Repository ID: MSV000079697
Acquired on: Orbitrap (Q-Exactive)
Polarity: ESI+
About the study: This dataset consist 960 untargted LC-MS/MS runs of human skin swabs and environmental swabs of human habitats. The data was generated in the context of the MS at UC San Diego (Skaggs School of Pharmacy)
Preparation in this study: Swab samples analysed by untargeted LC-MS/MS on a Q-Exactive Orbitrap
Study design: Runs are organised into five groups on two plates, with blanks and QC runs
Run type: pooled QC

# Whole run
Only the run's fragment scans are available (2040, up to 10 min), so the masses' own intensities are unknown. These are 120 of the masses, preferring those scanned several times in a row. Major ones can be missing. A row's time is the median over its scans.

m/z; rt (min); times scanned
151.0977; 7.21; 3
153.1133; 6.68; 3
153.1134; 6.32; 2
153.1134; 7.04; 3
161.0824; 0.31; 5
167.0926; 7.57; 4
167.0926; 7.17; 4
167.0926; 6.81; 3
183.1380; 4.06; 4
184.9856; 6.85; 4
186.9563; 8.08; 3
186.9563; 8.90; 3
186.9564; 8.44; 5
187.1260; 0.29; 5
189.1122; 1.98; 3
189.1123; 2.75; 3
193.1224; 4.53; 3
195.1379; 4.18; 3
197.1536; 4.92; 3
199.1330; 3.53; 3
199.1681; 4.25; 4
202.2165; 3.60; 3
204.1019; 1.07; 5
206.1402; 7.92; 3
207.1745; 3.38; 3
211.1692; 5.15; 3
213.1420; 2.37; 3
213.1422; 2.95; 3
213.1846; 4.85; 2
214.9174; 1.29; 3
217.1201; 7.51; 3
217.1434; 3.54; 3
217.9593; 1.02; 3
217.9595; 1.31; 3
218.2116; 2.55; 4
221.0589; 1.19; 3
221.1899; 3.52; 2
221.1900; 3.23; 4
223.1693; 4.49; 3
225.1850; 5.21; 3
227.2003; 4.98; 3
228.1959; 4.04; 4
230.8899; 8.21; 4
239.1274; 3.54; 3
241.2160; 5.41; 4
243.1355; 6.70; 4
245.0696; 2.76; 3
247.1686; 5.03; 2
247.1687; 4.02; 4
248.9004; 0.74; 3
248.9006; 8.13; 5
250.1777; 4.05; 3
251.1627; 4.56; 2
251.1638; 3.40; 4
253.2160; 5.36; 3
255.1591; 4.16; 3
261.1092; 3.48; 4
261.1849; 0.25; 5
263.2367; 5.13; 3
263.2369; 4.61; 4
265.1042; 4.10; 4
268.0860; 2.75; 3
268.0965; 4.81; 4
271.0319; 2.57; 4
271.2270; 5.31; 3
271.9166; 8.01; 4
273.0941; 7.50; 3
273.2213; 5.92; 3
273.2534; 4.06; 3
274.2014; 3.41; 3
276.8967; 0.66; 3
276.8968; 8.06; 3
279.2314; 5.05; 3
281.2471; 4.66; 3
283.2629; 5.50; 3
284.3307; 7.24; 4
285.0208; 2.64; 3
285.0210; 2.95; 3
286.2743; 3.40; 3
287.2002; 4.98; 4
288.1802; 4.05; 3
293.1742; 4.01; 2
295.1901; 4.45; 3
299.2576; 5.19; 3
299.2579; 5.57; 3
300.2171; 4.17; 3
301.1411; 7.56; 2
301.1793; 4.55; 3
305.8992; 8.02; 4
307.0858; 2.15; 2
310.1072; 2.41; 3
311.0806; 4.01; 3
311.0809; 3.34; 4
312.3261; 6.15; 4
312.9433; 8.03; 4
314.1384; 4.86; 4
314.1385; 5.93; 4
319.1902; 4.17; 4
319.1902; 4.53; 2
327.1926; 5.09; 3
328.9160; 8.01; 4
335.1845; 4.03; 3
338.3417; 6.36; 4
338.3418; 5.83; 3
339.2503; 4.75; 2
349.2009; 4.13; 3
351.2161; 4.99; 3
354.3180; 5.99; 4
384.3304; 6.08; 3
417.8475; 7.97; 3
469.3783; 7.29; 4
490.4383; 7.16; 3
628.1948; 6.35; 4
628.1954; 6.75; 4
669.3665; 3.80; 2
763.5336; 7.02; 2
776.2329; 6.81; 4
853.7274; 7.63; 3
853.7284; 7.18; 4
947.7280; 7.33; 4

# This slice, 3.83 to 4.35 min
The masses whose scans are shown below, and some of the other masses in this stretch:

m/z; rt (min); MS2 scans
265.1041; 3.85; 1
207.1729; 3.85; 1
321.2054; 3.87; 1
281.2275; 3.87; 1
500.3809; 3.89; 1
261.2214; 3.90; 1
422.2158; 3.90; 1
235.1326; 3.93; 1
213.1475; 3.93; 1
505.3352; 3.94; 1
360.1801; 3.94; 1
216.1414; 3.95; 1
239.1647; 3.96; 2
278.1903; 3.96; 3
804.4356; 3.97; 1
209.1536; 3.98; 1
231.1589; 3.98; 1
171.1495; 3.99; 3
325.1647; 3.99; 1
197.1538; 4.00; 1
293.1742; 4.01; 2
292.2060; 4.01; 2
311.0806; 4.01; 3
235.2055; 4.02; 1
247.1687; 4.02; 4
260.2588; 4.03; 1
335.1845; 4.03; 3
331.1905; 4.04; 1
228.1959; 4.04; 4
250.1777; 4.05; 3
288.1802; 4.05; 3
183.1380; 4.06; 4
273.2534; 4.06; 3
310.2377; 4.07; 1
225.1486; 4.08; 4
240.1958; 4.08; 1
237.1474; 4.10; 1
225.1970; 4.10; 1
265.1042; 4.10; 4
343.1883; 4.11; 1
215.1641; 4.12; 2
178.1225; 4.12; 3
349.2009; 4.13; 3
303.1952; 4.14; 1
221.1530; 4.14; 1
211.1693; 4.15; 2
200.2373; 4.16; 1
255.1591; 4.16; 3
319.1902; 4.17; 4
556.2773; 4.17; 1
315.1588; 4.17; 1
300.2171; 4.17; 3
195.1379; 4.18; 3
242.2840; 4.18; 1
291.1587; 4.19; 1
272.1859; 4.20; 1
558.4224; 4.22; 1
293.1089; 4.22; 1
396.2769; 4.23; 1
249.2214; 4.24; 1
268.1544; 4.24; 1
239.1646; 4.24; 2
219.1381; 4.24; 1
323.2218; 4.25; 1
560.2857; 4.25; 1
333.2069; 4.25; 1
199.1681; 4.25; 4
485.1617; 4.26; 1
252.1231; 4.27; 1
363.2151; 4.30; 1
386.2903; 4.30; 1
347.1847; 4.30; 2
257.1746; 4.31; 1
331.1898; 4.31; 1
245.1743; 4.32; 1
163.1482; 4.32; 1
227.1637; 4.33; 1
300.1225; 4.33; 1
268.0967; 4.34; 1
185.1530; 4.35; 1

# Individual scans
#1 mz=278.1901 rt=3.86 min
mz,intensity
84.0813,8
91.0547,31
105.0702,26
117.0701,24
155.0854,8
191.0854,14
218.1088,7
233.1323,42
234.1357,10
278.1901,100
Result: The ion is C20H24N+. Class: Dibenzocycloheptenes.

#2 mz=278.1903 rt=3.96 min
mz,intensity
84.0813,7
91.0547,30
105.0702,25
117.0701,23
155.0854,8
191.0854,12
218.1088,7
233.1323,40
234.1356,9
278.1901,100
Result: Amitriptyline, C20H23N, [M+H]+, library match (level 2). SMILES CN(C)CCC=C1c2ccccc2CCc2ccccc21 Regioisomers cannot be ruled out by MS2. Class: Benzenoids > Dibenzocycloheptenes.

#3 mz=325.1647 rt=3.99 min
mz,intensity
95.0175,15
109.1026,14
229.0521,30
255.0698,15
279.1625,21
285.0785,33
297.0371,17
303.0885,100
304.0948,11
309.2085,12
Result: Unassigned.

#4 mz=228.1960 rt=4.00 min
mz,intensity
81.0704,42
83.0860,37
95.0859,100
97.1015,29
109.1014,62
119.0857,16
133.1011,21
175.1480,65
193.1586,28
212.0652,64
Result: Fragments: 175.1480 C13H19+, 109.1014 C8H13+, 97.1015 C7H13+, 95.0859 C7H11+, 83.0860 C6H11+, 81.0704 C6H9+. The ion is C13H26NO2+. Class: Fatty Acyls.

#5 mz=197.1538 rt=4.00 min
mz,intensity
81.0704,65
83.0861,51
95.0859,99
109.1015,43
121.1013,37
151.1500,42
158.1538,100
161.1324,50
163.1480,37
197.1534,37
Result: The ion is C12H21O2+. Another ion of the same compound would help confirm this.

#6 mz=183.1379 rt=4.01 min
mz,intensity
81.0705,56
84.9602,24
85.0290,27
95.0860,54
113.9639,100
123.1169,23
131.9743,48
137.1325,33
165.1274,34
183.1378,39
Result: The ion is C11H19O2+.

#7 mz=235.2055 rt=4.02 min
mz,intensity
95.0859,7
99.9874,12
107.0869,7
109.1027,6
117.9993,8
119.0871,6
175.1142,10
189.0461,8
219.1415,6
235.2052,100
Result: Ion formula probably C16H27O+.

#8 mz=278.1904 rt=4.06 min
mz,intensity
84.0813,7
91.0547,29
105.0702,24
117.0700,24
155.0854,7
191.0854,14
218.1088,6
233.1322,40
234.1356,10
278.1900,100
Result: The ion is C20H24N+. Class: Dibenzocycloheptenes.

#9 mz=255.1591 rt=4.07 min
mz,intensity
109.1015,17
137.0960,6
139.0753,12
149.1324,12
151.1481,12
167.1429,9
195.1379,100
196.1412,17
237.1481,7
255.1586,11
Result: The ion is C14H23O4+.

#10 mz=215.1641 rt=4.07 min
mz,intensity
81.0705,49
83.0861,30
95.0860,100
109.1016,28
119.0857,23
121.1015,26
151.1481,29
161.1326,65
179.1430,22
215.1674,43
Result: Level 3: related to the [M+H]+ ion of 3-Hydroxydecanoic acid, CCCCCCCC(O)CC(=O)O, with +C2H2 (+26.0157 Da). Formula C12H22O3, [M+H]+. Reads as C2H2 more (two carbons and a double bond). The link is tentative.

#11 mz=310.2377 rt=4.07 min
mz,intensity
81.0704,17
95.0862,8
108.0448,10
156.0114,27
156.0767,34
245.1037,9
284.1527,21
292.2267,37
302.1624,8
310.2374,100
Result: The ion is C18H32NO3+.

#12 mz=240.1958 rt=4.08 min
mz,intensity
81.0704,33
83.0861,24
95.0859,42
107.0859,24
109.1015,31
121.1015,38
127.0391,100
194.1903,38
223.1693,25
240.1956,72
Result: Ion formula probably C14H26NO2+.

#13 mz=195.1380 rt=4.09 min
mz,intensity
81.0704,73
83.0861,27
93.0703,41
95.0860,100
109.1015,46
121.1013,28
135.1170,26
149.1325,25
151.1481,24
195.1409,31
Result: The ion is C12H19O2+.

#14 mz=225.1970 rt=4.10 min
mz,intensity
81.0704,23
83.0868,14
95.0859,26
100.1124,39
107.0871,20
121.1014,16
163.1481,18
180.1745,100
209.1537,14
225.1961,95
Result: The ion is C13H25N2O+.

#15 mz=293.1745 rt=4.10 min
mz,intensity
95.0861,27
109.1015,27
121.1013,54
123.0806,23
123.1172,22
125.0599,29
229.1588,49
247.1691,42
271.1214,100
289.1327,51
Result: Neutral losses: CH2O2 to 247.1691, CH2O2 + H2O to 229.1588. Small ions: 125.0599 C7H9O2+, 123.1172 C9H15+, 109.1015 C8H13+, 95.0861 C7H11+.

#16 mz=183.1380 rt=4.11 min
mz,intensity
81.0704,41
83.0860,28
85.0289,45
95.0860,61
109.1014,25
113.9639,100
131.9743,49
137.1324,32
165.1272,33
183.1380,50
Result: The ion is C11H19O2+.

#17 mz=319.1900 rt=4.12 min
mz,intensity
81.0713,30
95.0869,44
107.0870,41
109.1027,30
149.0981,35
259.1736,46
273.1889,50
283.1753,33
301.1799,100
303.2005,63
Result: Neutral losses: H2O to 301.1799.

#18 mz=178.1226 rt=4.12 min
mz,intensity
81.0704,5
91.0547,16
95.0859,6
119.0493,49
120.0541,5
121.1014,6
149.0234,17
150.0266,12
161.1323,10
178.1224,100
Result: Ion C11H16NO+, likely [M]+ of C11H16NO; structure open.

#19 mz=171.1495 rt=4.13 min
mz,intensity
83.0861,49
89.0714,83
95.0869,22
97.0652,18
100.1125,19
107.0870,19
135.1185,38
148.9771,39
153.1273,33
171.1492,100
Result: Fragment formulas: 89.0714 C3H9N2O+, 83.0861 C6H11+. Ion formula probably C9H19N2O+.

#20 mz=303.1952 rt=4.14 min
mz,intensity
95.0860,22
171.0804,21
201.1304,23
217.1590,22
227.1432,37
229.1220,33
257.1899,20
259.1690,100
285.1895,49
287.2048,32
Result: The ion is C19H27O3+.

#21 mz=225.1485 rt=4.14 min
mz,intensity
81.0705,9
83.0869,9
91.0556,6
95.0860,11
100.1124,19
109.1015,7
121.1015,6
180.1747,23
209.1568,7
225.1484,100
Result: Ion formula probably C13H21O3+.

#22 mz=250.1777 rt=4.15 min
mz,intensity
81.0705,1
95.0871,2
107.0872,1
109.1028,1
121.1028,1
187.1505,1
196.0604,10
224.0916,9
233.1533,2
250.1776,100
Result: The ion is C13H25NNaO2+. Another ion of the same compound would help confirm this.

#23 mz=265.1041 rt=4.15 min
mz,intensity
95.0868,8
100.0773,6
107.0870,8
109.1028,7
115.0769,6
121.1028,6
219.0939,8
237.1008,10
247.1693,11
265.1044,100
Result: Ion formula probably C12H18NaO5+. A better scan would help confirm this.

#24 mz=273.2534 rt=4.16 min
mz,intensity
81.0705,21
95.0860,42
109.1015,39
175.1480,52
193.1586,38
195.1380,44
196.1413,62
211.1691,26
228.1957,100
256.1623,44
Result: Ion formula probably C15H33N2O2+. The call may need more than this one scan.

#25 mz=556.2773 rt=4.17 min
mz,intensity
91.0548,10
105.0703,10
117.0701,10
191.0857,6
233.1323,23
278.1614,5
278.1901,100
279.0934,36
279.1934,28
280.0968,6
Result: Small ions: 117.0701 C9H9+, 105.0703 C8H9+, 91.0548 C7H7+.

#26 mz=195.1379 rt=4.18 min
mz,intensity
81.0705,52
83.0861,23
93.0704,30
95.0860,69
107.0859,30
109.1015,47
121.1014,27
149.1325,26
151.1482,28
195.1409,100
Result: Tentative formulas, best first: C12H19O2+ 0.88. Neutral losses: CO2 to 151.1482, CH2O2 to 149.1325. Small ions: 109.1015 C8H13+, 107.0859 C8H11+, 95.0860 C7H11+, 93.0704 C7H9+, 81.0705 C6H9+.

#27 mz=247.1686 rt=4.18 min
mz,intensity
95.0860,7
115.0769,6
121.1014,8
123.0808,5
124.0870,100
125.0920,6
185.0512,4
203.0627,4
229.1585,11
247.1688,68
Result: Ion formula probably C16H23O2+. Possibly formed in the source.

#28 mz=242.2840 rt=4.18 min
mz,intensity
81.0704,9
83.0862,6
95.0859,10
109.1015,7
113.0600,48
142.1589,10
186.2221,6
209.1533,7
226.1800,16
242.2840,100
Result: Fragment formulas: 186.2221 C12H28N+, 142.1589 C9H20N+. Ion formula probably C16H36N+.

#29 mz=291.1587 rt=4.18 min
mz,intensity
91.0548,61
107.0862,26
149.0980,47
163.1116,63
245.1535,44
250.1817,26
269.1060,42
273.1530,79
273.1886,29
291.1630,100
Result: Neutral losses: CH2O2 to 245.1535. Small ions: 107.0862 C8H11+, 91.0548 C7H7+. Possible markers: 91.0548 (benzyl or tropylium).

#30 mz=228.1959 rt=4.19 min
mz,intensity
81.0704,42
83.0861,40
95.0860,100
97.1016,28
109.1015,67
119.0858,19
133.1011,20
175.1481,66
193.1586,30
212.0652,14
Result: The ion is C13H26NO2+. Class: Fatty Acyls.

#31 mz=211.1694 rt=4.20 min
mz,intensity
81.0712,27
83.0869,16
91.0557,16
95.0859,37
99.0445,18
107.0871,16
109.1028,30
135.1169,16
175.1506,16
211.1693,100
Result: The ion is C13H23O2+. A better scan would help confirm this.

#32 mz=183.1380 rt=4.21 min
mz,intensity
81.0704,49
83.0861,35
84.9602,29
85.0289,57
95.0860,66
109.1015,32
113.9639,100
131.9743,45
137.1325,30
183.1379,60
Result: Peaks explained: 95.0860 C7H11+, 85.0289 C4H5O2+. The ion is C11H19O2+.

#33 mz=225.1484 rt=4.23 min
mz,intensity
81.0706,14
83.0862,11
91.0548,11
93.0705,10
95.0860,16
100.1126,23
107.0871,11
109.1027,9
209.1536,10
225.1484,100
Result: The ion is C13H21O3+.

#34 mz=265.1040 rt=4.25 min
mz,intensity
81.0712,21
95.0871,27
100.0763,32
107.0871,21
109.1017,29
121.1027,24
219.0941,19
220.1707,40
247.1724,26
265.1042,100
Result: Ion formula probably C12H18NaO5+. A better scan would help confirm this.

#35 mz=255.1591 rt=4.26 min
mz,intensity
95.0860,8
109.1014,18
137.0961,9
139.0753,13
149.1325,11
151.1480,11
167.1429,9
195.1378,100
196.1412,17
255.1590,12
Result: Peaks explained: 195.1378 C12H19O2+, 149.1325 C11H17+, 139.0753 C8H11O2+, 109.1014 C8H13+. The ion is C14H23O4+.

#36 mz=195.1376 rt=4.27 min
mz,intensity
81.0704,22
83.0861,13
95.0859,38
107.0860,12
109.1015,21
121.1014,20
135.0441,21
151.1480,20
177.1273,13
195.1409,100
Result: Neutral losses: H2O to 177.1273, CO2 to 151.1480. Small ions: 151.1480 C11H19+, 109.1015 C8H13+, 95.0859 C7H11+, 83.0861 C6H11+, 81.0704 C6H9+.

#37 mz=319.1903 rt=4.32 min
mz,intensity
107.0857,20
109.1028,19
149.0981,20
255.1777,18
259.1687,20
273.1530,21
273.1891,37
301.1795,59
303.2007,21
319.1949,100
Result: Neutral losses: H2O to 301.1795. Small ions: 107.0857 C8H11+.

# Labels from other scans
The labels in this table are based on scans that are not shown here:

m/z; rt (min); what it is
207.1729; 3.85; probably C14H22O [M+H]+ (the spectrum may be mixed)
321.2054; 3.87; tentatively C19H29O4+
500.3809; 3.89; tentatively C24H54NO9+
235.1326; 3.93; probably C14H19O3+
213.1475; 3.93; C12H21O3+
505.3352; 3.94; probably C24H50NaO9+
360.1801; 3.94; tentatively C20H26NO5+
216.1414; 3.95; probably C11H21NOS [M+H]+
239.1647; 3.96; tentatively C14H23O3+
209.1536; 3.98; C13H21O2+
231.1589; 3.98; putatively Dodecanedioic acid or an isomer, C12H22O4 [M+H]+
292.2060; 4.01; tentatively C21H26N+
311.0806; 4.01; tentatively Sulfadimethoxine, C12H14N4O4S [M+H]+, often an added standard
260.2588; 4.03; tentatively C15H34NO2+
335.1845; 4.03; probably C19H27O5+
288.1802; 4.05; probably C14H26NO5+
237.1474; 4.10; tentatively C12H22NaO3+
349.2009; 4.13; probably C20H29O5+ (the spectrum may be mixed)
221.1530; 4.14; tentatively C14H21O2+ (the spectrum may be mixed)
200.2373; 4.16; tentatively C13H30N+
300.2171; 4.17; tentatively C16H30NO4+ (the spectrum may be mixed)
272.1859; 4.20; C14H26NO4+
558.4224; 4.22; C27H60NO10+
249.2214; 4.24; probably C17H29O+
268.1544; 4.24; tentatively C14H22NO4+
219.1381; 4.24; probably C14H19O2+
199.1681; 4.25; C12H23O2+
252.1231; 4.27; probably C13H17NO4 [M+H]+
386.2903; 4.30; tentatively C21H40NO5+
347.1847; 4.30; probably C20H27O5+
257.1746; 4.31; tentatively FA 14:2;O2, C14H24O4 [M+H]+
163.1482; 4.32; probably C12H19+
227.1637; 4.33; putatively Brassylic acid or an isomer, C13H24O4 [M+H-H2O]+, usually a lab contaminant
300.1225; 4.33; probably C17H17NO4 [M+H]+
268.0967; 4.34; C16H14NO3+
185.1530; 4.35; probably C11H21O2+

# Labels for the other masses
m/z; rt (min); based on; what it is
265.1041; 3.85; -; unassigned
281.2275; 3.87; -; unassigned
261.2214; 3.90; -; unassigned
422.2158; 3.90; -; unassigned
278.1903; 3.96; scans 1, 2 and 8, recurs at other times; putatively Amitriptyline, C20H23N [M+H]+ (perhaps background, or a peak's tail)
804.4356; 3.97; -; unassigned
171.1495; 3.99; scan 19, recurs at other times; tentatively C9H19N2O+ (perhaps background, or a peak's tail)
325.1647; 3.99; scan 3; unassigned
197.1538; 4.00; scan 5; probably C12H21O2+
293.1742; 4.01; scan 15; unassigned
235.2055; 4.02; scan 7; tentatively C16H27O+
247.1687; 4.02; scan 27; tentatively C16H23O2+
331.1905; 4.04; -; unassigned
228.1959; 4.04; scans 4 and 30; C13H26NO2+
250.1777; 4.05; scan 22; probably C13H25NNaO2+
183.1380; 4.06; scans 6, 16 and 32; C11H19O2+
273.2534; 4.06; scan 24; tentatively C15H33N2O2+
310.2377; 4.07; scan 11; probably C18H32NO3+
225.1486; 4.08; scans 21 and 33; tentatively C13H21O3+
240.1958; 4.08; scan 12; tentatively C14H26NO2+
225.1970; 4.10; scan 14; C13H25N2O+
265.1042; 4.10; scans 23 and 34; tentatively C12H18NaO5+
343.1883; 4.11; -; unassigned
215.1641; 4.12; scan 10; probably C12H22O3 [M+H]+
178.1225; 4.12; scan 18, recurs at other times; probably C11H16NO [M]+ (perhaps background, or a peak's tail)
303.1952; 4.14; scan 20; C19H27O3+
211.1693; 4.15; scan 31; probably C13H23O2+
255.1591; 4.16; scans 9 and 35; C14H23O4+
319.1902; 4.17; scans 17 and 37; unassigned
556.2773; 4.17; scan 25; unassigned
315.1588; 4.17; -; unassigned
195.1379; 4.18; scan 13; C12H19O2+
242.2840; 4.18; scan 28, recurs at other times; tentatively C16H36N+ (perhaps background, or a peak's tail)
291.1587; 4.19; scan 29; unassigned
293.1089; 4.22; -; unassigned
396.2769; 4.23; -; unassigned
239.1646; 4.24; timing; probably [M+H-H2O]+ of the molecule that gives 257.1746 (tentatively FA 14:2;O2)
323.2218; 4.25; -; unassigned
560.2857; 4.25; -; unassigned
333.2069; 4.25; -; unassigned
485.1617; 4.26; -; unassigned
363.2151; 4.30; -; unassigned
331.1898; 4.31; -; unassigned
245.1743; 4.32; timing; probably [M+H]+ of the molecule that gives 227.1637 (putatively Brassylic acid or an isomer), usually a lab contaminant

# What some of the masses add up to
- At 4.31 min, 2 masses probably come from one molecule, tentatively FA 14:2;O2 (C14H24O4): 257.1746 [M+H]+ and 239.1646 [M+H-H2O]+.
- At 4.33 min, 2 masses probably come from one molecule, putatively Brassylic acid or an isomer (C13H24O4), usually a lab contaminant: 227.1637 [M+H-H2O]+ and 245.1743 [M+H]+.